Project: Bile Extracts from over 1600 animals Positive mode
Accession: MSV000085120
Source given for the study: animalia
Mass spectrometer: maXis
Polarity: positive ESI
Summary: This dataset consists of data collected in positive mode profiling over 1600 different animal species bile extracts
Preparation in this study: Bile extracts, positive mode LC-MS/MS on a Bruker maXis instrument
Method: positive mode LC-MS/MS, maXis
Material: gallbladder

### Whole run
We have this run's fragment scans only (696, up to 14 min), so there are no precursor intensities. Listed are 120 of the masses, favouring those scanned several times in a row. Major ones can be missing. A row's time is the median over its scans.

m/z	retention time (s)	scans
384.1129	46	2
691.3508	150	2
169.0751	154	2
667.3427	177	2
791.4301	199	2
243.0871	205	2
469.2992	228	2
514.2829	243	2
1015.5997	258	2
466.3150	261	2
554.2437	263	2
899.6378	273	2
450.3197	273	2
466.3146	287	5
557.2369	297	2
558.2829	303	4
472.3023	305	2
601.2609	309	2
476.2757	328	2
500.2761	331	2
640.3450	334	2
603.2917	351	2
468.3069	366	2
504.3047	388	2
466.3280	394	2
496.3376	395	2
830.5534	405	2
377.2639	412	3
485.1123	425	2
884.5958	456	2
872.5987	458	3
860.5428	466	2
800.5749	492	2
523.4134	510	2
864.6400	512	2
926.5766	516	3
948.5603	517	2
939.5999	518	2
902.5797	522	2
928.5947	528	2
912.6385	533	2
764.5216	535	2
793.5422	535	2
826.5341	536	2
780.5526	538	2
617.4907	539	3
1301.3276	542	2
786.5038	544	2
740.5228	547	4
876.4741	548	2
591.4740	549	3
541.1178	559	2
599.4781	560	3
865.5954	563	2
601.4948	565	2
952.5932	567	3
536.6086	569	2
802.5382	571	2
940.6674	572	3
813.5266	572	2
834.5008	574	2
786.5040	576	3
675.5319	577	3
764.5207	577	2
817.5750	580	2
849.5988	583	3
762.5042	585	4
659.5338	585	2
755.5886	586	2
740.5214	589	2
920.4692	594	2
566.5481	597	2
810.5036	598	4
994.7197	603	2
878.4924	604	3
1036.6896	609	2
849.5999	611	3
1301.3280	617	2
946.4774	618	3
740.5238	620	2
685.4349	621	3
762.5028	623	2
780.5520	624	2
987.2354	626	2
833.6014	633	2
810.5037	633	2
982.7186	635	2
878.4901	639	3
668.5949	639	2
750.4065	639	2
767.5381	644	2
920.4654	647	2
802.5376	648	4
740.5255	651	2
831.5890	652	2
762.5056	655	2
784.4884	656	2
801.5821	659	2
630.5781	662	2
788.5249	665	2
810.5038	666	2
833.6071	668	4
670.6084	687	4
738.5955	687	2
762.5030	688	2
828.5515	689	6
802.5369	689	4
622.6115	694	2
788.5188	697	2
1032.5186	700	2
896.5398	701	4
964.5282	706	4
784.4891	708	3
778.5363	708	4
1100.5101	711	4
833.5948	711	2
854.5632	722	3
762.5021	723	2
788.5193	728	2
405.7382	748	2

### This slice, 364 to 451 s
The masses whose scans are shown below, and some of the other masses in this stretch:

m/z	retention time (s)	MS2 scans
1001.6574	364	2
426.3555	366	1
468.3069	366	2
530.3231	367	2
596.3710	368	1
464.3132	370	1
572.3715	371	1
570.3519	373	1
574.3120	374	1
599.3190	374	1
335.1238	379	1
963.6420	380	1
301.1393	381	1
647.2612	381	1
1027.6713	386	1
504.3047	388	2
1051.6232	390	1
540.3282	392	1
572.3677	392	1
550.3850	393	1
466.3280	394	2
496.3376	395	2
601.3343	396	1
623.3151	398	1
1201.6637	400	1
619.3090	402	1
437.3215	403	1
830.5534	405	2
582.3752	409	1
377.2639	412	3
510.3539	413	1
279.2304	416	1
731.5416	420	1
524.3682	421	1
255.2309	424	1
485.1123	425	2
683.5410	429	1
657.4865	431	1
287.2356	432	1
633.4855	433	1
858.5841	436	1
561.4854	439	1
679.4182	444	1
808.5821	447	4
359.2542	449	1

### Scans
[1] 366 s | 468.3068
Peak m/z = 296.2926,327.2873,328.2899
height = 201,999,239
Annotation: lysophosphatidylethanolamine; LPE 17:0; C22H46NO7P; [M+H]+.
Peak formulas, by exact mass: 296.2926: C19H38NO+; 327.2873: C20H39O3+

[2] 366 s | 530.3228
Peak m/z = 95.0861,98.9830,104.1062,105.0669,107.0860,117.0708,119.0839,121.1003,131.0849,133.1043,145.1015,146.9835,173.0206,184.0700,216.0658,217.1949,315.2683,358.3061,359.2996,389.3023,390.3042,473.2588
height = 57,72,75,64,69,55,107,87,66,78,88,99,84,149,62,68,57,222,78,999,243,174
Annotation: The ion is C27H49NO7P+. Confidence 1.00. Likely class: Glycerophospholipids.
Peak formulas, by exact mass: 95.0861: C7H11+; 98.9830: H4O4P+; 104.1062: C5H14NO+; 107.0860: C8H11+; 117.0708: C9H9+; 119.0839: C9H11+; 121.1003: C9H13+; 131.0849: C10H11+; 145.1015: C11H13+; 146.9835: C4H4O4P+; 173.0206: C3H10O6P+; 216.0658: C12H10NO3+; 217.1949: C16H25+; 315.2683: C22H35O+; 389.3023: C25H41O3+

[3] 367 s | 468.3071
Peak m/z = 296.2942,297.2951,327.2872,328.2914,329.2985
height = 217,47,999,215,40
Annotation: [M+H]+ of LPE 17:0, C22H46NO7P (rule-based lipid annotation).
Peak formulas, by exact mass: 296.2942: C19H38NO+; 327.2872: C20H39O3+

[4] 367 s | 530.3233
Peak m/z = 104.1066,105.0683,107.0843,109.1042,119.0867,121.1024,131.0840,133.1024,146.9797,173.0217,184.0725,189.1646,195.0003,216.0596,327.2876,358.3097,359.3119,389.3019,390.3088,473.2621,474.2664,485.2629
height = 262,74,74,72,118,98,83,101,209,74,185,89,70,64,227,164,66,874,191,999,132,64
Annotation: The ion is C27H49NO7P+. Confidence 1.00. Likely class: Glycerophospholipids.
Peak formulas, by exact mass: 104.1066: C5H14NO+; 105.0683: C8H9+; 107.0843: C8H11+; 119.0867: C9H11+; 121.1024: C9H13+; 131.0840: C10H11+; 133.1024: C10H13+; 189.1646: C14H21+; 327.2876: C20H39O3+; 358.3097: C24H40NO+; 389.3019: C25H41O3+; 390.3088: C21H45NO3P+; 473.2621: C24H42O7P+ (C3H7N lost); 485.2629: C25H42O7P+ (C2H7N lost)

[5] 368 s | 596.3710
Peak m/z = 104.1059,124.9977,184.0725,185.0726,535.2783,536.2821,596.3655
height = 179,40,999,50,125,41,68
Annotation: Lipid LPC 24:6 (C32H54NO7P, [M+H]+); chains and positions are not fixed. Confidence 0.98.
Peak formulas, by exact mass: 104.1059: C5H14NO+; 124.9977: C2H6O4P+; 596.3655: precursor

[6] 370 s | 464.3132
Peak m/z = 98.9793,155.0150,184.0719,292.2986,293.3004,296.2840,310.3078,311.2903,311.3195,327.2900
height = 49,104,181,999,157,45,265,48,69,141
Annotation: C23H47NO6P+; most likely C23H46NO6P as [M+H]+. No structure assigned. Confidence 0.94. Likely class: Glycerophospholipids.
Chance of each structure for C23H46NO6P [M+H]+: CCCCCC=CCC=CCCCCCCCCNCCOP(=O)(O)OCC(O)CO (in silico) 0.14; not listed 0.86
Peak formulas, by exact mass: 292.2986: C20H38N+; 310.3078: C20H40NO+; 311.2903: C20H39O2+; 327.2900: C20H39O3+

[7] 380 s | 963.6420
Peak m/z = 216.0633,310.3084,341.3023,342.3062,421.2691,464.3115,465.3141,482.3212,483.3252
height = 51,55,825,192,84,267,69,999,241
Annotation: The ion is C46H97N2O14P2+. Confidence 0.95. Likely class: Glycerophospholipids.
Peak formulas, by exact mass: 310.3084: C20H40NO+; 341.3023: C21H41O3+

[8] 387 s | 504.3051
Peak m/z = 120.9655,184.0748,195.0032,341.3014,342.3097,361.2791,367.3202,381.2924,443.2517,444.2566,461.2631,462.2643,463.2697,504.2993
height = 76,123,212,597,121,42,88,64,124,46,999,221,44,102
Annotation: C23H48NO7P, [M+Na]+: LPE 18:0 or an isomer (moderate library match). (lysophosphatidylethanolamine).
Peak formulas, by exact mass: 341.3014: C21H41O3+; 443.2517: C21H41NaO6P+ (C2H7NO lost); 461.2631: C21H43NaO7P+ (C2H5N lost); 504.2993: precursor

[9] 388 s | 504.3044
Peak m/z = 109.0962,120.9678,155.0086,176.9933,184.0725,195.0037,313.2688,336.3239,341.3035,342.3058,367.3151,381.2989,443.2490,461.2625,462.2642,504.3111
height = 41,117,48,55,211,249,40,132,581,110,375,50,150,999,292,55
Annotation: Level 3: C23H48NO7P | [M+Na]+ | LPE 18:0 or isomer. Branching and the place of the chain on the backbone are not determined. Compound class: lysophosphatidylethanolamine.
Peak formulas, by exact mass: 120.9678: C2H2O4P+; 341.3035: C21H41O3+; 443.2490: C21H41NaO6P+ (C2H7NO lost); 461.2625: C21H43NaO7P+ (C2H5N lost)

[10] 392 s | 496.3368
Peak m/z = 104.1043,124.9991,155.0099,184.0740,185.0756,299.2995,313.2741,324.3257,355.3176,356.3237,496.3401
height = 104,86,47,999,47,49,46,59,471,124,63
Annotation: The ion is C24H51NO7P+. Confidence 1.00. Likely class: Glycerophospholipids.
Peak formulas, by exact mass: 124.9991: C2H6O4P+; 155.0099: C3H8O5P+; 313.2741: C19H37O3+; 324.3257: C21H42NO+; 355.3176: C22H43O3+; 496.3401: precursor

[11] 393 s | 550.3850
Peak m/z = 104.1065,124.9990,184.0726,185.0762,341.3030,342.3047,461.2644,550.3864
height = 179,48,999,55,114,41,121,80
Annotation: Lipid: LPC 20:1 (C28H56NO7P, [M+H]+).
Peak formulas, by exact mass: 104.1065: C5H14NO+; 124.9990: C2H6O4P+; 341.3030: C21H41O3+; 550.3864: precursor

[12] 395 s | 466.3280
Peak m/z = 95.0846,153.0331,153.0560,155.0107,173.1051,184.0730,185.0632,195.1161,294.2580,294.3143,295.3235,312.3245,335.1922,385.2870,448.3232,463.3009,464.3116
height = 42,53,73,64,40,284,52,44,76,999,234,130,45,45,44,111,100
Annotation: C23H49NO6P+; most likely C23H48NO6P as [M+H]+. No structure assigned. Confidence 0.93. Likely class: Glycerophospholipids.
Peak formulas, by exact mass: 95.0846: C7H11+; 294.3143: C20H40N+; 312.3245: C20H42NO+; 385.2870: C22H42O3P+

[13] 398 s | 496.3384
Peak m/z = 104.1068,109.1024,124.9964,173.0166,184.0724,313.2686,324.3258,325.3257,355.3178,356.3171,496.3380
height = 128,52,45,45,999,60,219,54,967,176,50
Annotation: The ion is C24H51NO7P+. Confidence 1.00. Likely class: Glycerophospholipids.
Peak formulas, by exact mass: 104.1068: C5H14NO+; 109.1024: C8H13+; 324.3258: C21H42NO+; 355.3178: C22H43O3+; 356.3171: C21H42NO3+; 496.3380: precursor

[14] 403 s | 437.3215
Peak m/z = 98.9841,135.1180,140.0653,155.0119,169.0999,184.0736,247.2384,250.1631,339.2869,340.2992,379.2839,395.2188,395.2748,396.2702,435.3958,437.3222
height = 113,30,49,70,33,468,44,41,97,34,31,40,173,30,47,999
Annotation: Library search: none. Formula: undetermined. Losses from the precursor: C3H6 to 395.2748. Fragments with one fitting formula: 135.1180 C10H15+.

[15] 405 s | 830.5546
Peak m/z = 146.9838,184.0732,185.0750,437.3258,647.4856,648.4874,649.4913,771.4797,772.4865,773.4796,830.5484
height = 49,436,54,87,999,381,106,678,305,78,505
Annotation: Likely the lipid PC 34:1;O3 (C42H82NO11P, [M+Na]+). Confidence 0.80.
Peak formulas, by exact mass: 146.9838: C4H4O4P+; 771.4797: C39H73NaO11P+ (C3H9N lost); 830.5484: precursor

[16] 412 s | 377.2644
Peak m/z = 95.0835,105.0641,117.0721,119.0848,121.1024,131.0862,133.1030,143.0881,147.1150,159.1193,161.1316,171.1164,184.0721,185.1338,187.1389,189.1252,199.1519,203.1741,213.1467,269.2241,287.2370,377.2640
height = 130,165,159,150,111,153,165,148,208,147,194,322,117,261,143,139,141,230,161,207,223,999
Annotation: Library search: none. Formula: undetermined. Fragments with one fitting formula: 121.1024 C9H13+, 105.0641 C3H9N2O2+.

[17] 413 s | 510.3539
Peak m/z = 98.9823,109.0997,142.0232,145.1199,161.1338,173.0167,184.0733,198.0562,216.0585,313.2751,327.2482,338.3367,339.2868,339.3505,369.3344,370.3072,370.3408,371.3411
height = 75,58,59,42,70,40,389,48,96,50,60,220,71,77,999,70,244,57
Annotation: The ion is C25H53NO7P+. Confidence 0.98. Likely class: Glycerophospholipids.
Peak formulas, by exact mass: 98.9823: H4O4P+; 109.0997: C8H13+; 339.2868: C21H39O3+; 369.3344: C23H45O3+

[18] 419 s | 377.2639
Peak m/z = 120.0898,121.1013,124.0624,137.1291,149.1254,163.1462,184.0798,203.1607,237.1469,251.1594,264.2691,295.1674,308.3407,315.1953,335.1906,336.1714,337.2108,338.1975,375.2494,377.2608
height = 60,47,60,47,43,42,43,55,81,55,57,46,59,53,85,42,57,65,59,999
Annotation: The ion is C21H38NaO4+. This ion alone may not settle the call.

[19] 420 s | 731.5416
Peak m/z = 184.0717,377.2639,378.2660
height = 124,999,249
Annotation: The ion is C42H76NaO8+. Confidence 0.94.

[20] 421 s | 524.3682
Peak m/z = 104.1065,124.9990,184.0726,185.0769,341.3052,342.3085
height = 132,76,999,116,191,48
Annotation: [M+H]+ of LPC 18:0, C26H54NO7P (rule-based lipid annotation). Branching and the place of the chain on the backbone are not determined.
Peak formulas, by exact mass: 104.1065: C5H14NO+; 124.9990: C2H6O4P+; 341.3052: C21H41O3+

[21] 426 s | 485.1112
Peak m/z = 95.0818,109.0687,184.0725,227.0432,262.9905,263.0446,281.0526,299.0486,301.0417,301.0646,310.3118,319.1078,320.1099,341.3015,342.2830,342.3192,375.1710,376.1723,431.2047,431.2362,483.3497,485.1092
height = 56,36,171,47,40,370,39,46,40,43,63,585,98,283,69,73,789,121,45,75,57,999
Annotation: Ion formula probably C23H21F3N2NaO3S+. This ion alone may not settle the call.

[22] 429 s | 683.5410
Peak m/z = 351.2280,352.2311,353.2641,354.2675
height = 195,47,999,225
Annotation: The ion is C38H76NaO8+. Confidence 0.95.

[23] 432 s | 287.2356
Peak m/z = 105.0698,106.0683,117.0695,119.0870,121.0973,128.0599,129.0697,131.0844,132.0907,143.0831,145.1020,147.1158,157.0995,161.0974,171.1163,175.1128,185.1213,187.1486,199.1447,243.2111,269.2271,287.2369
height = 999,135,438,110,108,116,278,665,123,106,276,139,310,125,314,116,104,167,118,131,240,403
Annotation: The ion is C20H31O+. Confidence 1.00.
Peak formulas, by exact mass: 105.0698: C8H9+; 117.0695: C9H9+; 129.0697: C10H9+; 131.0844: C10H11+; 145.1020: C11H13+; 147.1158: C11H15+; 157.0995: C12H13+; 161.0974: C11H13O+; 171.1163: C13H15+; 175.1128: C12H15O+; 187.1486: C14H19+; 243.2111: C18H27+ (C2H4O lost); 269.2271: C20H29+ (H2O lost); 287.2369: precursor

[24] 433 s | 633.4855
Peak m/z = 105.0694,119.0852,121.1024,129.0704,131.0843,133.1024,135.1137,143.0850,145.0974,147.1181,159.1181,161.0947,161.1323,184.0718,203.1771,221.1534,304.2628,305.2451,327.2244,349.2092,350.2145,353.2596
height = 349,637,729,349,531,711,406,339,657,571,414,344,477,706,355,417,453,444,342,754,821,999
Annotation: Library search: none. Formula: undetermined. Fragments with one fitting formula: 121.1024 C9H13+.

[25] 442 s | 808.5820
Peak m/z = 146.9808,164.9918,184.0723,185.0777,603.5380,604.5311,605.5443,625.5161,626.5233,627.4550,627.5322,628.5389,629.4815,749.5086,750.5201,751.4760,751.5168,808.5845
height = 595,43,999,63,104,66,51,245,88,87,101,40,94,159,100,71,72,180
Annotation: Tentatively the lipid PC O-38:6;O (C46H82NO8P, [M+H]+). A better scan would help confirm this. Confidence 0.64.
Peak formulas, by exact mass: 603.5380: C39H71O4+; 604.5311: C38H70NO4+; 627.5322: C41H71O4+; 749.5086: C43H74O8P+ (C3H9N lost); 751.5168: C43H76O8P+ (C3H7N lost); 808.5845: precursor

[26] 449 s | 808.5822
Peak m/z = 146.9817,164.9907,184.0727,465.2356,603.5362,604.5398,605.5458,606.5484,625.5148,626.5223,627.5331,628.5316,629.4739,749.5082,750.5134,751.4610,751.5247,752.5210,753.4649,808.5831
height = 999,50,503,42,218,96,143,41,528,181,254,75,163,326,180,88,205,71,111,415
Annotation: The ion is C46H83NO8P+. Confidence 0.90. Likely class: Glycerophospholipids. A better scan would help confirm this.
Peak formulas, by exact mass: 465.2356: C25H38O6P+; 603.5362: C39H71O4+; 627.5331: C41H71O4+; 628.5316: C40H70NO4+; 749.5082: C43H74O8P+ (C3H9N lost); 751.5247: C43H76O8P+ (C3H7N lost); 752.5210: C42H75NO8P+ (C4H8 lost); 808.5831: precursor

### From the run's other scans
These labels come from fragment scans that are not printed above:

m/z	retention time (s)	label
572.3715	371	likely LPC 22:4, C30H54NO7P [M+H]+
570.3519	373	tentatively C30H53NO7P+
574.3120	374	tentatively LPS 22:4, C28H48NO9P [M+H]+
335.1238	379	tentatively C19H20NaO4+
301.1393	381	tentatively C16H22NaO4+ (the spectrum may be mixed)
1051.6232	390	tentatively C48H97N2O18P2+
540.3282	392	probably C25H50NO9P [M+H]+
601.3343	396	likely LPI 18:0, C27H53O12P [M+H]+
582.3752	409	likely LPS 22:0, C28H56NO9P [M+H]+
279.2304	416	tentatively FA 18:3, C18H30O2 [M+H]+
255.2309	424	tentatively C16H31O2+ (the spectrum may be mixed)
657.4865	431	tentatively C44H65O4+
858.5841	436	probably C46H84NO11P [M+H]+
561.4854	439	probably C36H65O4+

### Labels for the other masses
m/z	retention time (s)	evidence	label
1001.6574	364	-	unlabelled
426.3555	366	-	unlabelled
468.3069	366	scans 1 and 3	LPE 17:0, C22H46NO7P [M+H]+
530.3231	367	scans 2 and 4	C27H49NO7P+
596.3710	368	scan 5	LPC 24:6, C32H54NO7P [M+H]+
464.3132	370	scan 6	probably C23H46NO6P [M+H]+
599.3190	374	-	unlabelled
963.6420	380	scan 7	C46H97N2O14P2+
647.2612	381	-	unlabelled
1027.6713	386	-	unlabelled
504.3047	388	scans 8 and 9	tentatively LPE 18:0 or an isomer, C23H48NO7P [M+Na]+
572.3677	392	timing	probably [M+Na]+ of the molecule that gives 550.3850 (LPC 20:1)
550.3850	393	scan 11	LPC 20:1, C28H56NO7P [M+H]+
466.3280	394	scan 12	probably C23H48NO6P [M+H]+
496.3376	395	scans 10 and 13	C24H51NO7P+
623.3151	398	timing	probably [M+Na]+ of the molecule that gives 601.3343 (likely LPI 18:0)
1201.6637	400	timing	probably [2M+H]+ of the molecule that gives 601.3343 (likely LPI 18:0)
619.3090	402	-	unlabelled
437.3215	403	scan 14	unlabelled
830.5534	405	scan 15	likely PC 34:1;O3, C42H82NO11P [M+Na]+
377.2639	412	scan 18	probably C21H38NaO4+
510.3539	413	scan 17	C25H53NO7P+
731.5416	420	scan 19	C42H76NaO8+
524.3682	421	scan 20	LPC 18:0, C26H54NO7P [M+H]+
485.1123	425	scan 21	tentatively C23H21F3N2NaO3S+
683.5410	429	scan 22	C38H76NaO8+
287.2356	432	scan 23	C20H31O+
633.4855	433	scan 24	unlabelled
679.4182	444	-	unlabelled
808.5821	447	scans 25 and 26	tentatively PC O-38:6;O, C46H82NO8P [M+H]+
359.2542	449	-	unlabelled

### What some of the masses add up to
- At 393 s, 2 masses probably come from one molecule, LPC 20:1 (C28H56NO7P): 550.3850 [M+H]+ and 572.3677 [M+Na]+.
- At 396 s, 3 masses probably come from one molecule, likely LPI 18:0 (C27H53O12P): 601.3343 [M+H]+, 623.3151 [M+Na]+ and 1201.6637 [2M+H]+.